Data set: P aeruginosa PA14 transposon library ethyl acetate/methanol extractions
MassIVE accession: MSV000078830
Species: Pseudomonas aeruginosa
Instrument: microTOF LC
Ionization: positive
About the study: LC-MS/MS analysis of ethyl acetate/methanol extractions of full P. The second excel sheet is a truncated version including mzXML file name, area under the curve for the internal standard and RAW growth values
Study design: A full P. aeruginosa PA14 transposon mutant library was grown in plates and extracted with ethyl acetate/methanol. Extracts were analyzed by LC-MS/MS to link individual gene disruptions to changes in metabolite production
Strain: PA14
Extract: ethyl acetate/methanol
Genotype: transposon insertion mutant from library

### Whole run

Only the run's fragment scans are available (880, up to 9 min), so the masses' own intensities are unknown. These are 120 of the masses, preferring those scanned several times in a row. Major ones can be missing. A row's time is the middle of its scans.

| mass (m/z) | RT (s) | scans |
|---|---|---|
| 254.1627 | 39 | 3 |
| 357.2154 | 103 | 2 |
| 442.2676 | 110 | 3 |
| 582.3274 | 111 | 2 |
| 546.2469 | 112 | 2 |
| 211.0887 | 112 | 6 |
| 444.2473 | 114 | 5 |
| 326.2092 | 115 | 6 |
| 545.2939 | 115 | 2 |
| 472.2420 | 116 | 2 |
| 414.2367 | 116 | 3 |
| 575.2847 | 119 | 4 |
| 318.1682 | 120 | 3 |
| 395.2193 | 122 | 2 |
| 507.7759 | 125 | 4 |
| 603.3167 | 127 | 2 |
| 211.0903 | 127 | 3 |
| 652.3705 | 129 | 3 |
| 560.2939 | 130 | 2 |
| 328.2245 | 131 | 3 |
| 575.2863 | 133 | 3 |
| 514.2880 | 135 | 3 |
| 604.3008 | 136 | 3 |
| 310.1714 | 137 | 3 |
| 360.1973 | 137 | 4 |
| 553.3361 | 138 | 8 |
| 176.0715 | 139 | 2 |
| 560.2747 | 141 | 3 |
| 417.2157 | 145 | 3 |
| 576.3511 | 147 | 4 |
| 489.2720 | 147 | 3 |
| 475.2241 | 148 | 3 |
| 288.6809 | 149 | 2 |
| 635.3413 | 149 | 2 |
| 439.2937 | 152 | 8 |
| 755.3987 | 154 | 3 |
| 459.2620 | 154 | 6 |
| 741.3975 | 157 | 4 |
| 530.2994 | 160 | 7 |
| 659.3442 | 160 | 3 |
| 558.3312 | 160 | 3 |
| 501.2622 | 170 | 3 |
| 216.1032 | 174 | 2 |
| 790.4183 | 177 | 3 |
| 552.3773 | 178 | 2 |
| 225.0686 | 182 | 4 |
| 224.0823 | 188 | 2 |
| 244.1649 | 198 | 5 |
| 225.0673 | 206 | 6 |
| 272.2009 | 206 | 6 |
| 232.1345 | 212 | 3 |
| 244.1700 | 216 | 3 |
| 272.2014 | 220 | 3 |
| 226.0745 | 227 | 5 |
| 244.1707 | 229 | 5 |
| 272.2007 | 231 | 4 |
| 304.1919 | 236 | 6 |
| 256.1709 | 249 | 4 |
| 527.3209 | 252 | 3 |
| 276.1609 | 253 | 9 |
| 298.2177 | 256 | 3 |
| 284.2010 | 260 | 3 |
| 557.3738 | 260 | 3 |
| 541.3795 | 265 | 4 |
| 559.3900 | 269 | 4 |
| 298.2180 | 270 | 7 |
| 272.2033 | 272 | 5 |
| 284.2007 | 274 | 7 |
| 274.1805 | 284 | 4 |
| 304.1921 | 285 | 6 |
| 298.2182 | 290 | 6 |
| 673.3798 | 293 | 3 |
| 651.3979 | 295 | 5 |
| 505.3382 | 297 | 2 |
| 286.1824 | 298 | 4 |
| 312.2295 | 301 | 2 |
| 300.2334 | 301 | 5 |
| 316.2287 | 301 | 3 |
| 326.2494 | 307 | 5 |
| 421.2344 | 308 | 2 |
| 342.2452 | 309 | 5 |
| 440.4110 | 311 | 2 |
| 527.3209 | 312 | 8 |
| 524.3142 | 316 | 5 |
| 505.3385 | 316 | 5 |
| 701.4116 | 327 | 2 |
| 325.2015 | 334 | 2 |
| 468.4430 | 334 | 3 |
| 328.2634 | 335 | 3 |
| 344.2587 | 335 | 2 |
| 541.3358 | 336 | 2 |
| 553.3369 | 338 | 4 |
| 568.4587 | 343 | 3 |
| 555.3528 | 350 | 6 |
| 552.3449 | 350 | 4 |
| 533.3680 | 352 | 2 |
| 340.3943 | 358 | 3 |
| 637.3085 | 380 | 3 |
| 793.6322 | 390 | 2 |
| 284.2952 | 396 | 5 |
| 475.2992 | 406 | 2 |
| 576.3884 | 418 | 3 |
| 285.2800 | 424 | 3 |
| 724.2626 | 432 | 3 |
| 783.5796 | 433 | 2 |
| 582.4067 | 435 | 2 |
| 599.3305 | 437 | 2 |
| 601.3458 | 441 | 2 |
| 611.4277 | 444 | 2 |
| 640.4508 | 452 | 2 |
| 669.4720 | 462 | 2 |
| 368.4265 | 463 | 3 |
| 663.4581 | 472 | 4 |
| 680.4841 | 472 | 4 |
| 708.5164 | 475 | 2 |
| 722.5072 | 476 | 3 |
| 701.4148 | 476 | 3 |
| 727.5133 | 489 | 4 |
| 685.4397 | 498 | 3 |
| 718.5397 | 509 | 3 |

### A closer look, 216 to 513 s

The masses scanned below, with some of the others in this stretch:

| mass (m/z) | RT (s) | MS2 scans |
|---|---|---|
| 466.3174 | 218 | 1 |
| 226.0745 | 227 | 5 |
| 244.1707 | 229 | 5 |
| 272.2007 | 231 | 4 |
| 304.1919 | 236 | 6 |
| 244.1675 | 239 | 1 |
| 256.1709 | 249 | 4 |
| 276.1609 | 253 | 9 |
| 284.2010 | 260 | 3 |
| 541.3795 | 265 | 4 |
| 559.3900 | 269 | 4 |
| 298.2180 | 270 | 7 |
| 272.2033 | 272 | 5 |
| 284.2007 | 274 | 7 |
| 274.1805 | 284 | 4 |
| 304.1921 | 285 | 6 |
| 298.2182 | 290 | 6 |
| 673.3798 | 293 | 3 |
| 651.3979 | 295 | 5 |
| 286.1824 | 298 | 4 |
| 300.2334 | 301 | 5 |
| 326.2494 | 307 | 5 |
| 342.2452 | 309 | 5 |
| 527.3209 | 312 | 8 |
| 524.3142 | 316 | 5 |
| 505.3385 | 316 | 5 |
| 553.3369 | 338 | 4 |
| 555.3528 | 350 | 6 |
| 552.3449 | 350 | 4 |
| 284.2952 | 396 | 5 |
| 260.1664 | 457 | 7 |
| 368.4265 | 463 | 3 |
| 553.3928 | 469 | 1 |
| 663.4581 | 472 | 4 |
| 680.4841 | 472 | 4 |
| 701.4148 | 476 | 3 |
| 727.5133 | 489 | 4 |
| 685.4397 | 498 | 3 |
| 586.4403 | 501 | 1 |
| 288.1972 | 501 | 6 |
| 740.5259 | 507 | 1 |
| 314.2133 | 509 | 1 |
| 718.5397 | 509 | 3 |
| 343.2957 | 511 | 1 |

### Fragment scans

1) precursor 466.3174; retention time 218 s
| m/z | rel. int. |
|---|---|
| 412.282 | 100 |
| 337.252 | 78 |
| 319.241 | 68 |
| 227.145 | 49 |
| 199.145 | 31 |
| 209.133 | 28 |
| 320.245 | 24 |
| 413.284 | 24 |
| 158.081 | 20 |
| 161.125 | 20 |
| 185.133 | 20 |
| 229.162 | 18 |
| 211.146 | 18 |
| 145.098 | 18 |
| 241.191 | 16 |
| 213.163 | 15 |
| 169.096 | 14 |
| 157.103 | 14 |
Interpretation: [M+H]+ of C26H43NO6, probably glycocholic acid, CC(CCC(=O)NCC(=O)O)C1CCC2C3C(O)CC4CC(O)CCC4(C)C3CC(O)C12C. Class: Steroids and steroid derivatives.
Ranked candidates for C26H43NO6 [M+H]+:
  glycocholic acid, CC(CCC(=O)NCC(=O)O)C1CCC2C3C(O)CC4CC(O)CCC4(C)C3CC(O)C12C, p=84%
  something else, p=16%
Annotated peaks:
  158.081 = C7H12NO3+ (*C(C)CCC(=O)NCC(=O)O)
  185.133 = C14H17+
  209.133 = C16H17+
  211.146 = C16H19+
  213.163 = C16H21+
  227.145 = C16H19O+
  319.241 = C24H31+
  337.252 = C24H33O+
  412.282 = C26H38NO3+

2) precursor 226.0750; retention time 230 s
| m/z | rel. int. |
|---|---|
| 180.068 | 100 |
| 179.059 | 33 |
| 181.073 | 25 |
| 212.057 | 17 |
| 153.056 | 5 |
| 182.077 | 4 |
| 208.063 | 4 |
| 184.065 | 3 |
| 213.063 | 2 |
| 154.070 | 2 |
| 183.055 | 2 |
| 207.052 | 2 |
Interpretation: Reads as calcium adduct ion (CaC6H18O6+). A better scan would help confirm this.

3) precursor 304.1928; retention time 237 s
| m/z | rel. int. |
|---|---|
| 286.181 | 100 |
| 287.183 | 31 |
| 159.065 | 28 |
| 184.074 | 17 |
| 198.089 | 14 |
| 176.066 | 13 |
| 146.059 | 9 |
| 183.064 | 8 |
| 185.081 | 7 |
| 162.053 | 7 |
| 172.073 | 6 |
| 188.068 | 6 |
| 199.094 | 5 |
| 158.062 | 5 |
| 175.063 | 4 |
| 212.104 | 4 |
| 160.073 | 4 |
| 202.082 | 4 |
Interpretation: Best ion formula, uncertain: C18H26NO3+.

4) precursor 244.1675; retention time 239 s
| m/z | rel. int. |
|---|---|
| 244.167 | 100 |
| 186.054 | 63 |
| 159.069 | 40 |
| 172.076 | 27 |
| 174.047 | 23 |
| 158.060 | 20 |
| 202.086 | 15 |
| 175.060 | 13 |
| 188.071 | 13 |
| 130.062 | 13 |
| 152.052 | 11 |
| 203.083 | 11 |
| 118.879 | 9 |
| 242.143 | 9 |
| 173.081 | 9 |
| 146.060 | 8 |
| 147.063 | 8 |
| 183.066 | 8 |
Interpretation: Best ion formula, uncertain: C16H22NO+.

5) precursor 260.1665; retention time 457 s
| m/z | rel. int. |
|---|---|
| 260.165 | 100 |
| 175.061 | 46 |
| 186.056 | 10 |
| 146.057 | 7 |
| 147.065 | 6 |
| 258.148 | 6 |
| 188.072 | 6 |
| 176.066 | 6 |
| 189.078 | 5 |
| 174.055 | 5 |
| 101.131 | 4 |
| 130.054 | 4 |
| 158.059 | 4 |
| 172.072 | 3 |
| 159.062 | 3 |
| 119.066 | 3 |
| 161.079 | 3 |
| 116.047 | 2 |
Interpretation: Tentatively 2-heptyl-3-hydroxy-4(1H)-Quinolone, CCCCCCCc1nc2ccccc2c(O)c1O or a related isomer (C16H21NO2, [M+H]+). A better scan would help confirm this.
Ranked candidates for C16H21NO2 [M+H]+:
  2-heptyl-3-hydroxy-4(1H)-Quinolone, CCCCCCCc1nc2ccccc2c(O)c1O, p=27%
  something else, p=73%
Annotated peaks:
  101.131 = C7H17+
  158.059 = C10H8NO+
  174.055 = C10H8NO2+
  188.072 = C11H10NO2+
  260.165 = C16H22NO2+ (precursor)

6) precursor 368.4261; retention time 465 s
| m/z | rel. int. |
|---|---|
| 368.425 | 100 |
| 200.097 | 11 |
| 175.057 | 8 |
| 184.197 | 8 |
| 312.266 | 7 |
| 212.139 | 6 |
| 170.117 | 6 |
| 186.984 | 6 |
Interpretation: Best ion formula, uncertain: C25H54N+. A better scan would help confirm this.

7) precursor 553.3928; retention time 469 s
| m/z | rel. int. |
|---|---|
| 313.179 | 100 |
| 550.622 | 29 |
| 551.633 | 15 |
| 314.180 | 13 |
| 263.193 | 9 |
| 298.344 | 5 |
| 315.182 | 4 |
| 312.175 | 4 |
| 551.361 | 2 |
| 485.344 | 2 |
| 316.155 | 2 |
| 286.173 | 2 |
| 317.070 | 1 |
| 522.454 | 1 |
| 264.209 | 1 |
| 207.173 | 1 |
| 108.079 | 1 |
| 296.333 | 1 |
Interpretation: Best ion formula, uncertain: C30H58NaO5S+. A better scan would help confirm this.
Ranked candidates for C30H58O5S [M+Na]+:
  Didodecyl 3,3'-sulphinylbispropionate, CCCCCCCCCCCCOC(=O)CC[S+]([O-])CCC(=O)OCCCCCCCCCCCC, p=24%
  something else, p=76%
Annotated peaks:
  313.179 = C15H30NaO3S+

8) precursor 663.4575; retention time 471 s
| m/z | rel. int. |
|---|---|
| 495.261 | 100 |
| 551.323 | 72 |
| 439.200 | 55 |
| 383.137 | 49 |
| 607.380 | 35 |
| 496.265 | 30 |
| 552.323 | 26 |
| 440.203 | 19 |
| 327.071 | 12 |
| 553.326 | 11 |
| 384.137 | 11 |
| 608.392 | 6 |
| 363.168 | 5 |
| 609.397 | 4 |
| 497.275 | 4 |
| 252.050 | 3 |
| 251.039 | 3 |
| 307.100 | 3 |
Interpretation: [M+H]+ of C42H63O4P, probably Tris(2,4-di-tert-butylphenyl)phosphate, CC(C)(C)c1ccc(OP(=O)(Oc2ccc(C(C)(C)C)cc2C(C)(C)C)Oc2ccc(C(C)(C)C)cc2C(C)(C)C)c(C(C)(C)C)c1. Class: Organic phosphoric acids and derivatives.
Ranked candidates for C42H63O4P [M+H]+:
  Tris(2,4-di-tert-butylphenyl)phosphate, CC(C)(C)c1ccc(OP(=O)(Oc2ccc(C(C)(C)C)cc2C(C)(C)C)Oc2ccc(C(C)(C)C)cc2C(C)(C)C)c(C(C)(C)C)c1, p=75%
  something else, p=25%
Annotated peaks:
  363.168 = C20H28O4P+
  383.137 = C22H24O4P+
  439.200 = C26H32O4P+
  495.261 = C30H40O4P+
  551.323 = C34H48O4P+

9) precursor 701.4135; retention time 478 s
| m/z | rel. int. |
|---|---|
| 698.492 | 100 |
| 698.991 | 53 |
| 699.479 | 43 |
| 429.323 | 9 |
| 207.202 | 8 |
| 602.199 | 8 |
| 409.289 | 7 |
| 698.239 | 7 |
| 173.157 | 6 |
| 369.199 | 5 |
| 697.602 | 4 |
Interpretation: Comes out with scan 8, and together they fit one molecule, C42H63O4P, as [M+H]+ there and [M+K]+ here. The ion is then C42H63KO4P+.

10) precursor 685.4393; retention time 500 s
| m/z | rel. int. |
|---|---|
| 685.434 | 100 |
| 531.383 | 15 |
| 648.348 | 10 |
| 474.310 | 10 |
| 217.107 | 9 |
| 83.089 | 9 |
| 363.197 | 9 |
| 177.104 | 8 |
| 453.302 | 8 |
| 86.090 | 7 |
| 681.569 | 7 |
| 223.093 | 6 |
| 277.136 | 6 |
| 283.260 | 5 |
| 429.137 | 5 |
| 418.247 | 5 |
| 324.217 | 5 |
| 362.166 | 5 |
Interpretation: Best ion formula, uncertain: C42H63NaO4P+. Another ion of the same compound would help confirm this.

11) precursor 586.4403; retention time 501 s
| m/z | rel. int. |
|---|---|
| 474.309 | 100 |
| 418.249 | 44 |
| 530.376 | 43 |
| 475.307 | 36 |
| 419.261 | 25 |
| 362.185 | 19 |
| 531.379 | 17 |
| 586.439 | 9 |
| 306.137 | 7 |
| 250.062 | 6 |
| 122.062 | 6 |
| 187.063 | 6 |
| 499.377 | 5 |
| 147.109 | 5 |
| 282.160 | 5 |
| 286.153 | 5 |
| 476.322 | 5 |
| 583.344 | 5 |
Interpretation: C36H61NO3P+; most likely C36H60NO3P as [M+H]+. No structure assigned. A better scan would help confirm this.
Ranked candidates for C36H60NO3P [M+H]+:
  CCCCN(CCCC)P(=O)(Oc1ccc(C(C)(C)C)cc1C(C)(C)C)Oc1ccc(C(C)(C)C)cc1C(C)(C)C (in silico), p=9%
  CC(C)(C)c1cc(C(C)(C)C)c(OP(N)(=O)Oc2c(C(C)(C)C)cc(C(C)(C)C)cc2C(C)(C)C)c(C(C)(C)C)c1 (in silico), p=3%
  something else, p=88%
Annotated peaks:
  250.062 = C12H13NO3P+
  362.185 = C20H29NO3P+
  418.249 = C24H37NO3P+
  474.309 = C28H45NO3P+
  530.376 = C32H53NO3P+
  586.439 = C36H61NO3P+ (precursor)

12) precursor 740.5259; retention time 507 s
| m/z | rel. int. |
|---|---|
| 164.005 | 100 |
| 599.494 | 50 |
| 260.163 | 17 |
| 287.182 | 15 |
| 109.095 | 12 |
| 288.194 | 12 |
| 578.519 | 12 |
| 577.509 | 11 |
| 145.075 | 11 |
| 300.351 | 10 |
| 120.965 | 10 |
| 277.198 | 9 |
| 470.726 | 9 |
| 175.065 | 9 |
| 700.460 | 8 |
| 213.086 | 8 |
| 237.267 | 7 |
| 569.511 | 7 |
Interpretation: Best ion formula, uncertain: C39H76NNaO8P+. A better scan would help confirm this.

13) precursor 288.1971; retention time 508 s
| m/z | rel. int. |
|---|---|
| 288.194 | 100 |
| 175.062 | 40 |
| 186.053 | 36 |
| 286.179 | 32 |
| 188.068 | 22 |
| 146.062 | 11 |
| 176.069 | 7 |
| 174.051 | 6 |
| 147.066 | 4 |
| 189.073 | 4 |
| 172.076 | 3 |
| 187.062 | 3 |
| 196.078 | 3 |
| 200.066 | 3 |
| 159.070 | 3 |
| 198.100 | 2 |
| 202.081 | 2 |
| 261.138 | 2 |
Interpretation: Ion formula C18H26NO2+; adduct and structure open.

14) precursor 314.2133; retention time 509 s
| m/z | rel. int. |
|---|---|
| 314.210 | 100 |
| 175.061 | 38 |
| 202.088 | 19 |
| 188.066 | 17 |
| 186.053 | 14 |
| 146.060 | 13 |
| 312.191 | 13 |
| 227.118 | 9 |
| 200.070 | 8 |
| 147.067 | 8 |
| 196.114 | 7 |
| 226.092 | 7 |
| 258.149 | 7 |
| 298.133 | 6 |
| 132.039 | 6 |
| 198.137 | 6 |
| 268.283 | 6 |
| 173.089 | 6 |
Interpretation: Best ion formula, uncertain: C20H28NO2+.

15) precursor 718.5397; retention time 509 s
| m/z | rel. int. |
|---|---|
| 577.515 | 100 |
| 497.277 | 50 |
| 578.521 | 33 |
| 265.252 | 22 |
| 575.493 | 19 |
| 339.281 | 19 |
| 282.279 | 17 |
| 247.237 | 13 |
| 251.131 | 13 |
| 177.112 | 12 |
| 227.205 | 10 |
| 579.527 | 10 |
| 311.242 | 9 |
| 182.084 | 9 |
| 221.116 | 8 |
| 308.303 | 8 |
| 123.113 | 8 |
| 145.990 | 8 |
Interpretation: C39H77NO8P+; most likely C39H76NO8P as [M+H]+. No structure assigned. Class: Glycerophospholipids.
Annotated peaks:
  221.116 = C13H17O3+
  265.252 = C18H33O+
  282.279 = C18H36NO+
  577.515 = C37H69O4+

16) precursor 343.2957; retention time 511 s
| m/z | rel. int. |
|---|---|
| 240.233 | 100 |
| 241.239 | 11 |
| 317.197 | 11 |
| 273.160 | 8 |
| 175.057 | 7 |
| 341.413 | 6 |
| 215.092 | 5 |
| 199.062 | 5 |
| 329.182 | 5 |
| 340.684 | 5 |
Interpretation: Best ion formula, uncertain: C19H39N2O3+.
Annotated peaks:
  240.233 = C15H30NO+

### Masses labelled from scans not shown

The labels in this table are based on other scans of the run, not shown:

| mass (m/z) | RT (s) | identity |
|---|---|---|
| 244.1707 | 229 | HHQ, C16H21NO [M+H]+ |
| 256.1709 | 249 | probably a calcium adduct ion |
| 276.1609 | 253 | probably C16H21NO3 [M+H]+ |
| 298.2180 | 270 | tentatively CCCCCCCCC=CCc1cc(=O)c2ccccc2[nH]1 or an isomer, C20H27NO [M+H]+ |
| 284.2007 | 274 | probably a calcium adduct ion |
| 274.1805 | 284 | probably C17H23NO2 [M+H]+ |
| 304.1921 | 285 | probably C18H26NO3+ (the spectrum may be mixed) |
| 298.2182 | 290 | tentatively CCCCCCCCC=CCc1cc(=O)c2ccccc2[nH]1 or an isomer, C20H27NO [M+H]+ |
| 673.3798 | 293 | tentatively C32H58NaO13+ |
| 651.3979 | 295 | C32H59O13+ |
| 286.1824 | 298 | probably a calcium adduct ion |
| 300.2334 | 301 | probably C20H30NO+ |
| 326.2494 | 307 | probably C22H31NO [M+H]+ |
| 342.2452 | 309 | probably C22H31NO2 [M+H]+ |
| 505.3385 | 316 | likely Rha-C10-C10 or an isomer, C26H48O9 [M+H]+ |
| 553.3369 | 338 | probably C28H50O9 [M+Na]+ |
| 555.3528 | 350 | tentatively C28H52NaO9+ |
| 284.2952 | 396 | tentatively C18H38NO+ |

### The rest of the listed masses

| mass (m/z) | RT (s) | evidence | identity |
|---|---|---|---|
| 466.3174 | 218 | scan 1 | likely glycocholic acid, C26H43NO6 [M+H]+ |
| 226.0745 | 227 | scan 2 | probably a calcium adduct ion |
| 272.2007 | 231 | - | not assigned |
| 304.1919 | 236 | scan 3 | tentatively C18H26NO3+ |
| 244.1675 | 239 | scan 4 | tentatively C16H22NO+ |
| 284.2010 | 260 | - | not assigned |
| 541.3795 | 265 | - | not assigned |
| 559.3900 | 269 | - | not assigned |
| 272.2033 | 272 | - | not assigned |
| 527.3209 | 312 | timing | probably [M+Na]+ of the molecule that gives 505.3385 (likely Rha-C10-C10 or an isomer) |
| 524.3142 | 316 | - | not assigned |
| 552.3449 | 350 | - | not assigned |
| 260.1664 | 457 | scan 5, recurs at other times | tentatively 2-heptyl-3-hydroxy-4(1H)-Quinolone or an isomer, C16H21NO2 [M+H]+ (perhaps background, or a peak's tail) |
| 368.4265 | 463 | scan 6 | tentatively C25H54N+ |
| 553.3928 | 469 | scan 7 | tentatively C30H58NaO5S+ |
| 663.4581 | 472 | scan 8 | likely Tris(2,4-di-tert-butylphenyl)phosphate, C42H63O4P [M+H]+, usually a lab contaminant |
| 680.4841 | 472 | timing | probably [M+NH4]+ of the molecule that gives 663.4581 (likely Tris(2,4-di-tert-butylphenyl)phosphate), usually a lab contaminant |
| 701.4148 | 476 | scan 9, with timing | probably [M+K]+ of the molecule that gives 663.4581 (likely Tris(2,4-di-tert-butylphenyl)phosphate), usually a lab contaminant |
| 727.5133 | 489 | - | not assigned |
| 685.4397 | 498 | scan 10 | tentatively C42H63NaO4P+ |
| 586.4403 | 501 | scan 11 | probably C36H60NO3P [M+H]+ |
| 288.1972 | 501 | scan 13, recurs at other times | probably C18H26NO2+ (perhaps background, or a peak's tail) |
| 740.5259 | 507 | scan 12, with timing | probably [M+Na]+ of the molecule that gives 718.5397 (C39H76NO8P) |
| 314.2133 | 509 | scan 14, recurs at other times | tentatively C20H28NO2+ (perhaps background, or a peak's tail) |
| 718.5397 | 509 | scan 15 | probably C39H76NO8P [M+H]+ |
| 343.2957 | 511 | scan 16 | tentatively C19H39N2O3+ |

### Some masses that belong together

- At 316 s, 2 masses probably come from one molecule, likely Rha-C10-C10 or an isomer (C26H48O9): 505.3385 [M+H]+ and 527.3209 [M+Na]+.
- At 472 s, 3 masses probably come from one molecule, likely Tris(2,4-di-tert-butylphenyl)phosphate (C42H63O4P), usually a lab contaminant: 663.4581 [M+H]+, 680.4841 [M+NH4]+ and 701.4148 [M+K]+.
- At 509 s, 2 masses probably come from one molecule, C39H76NO8P: 718.5397 [M+H]+ and 740.5259 [M+Na]+.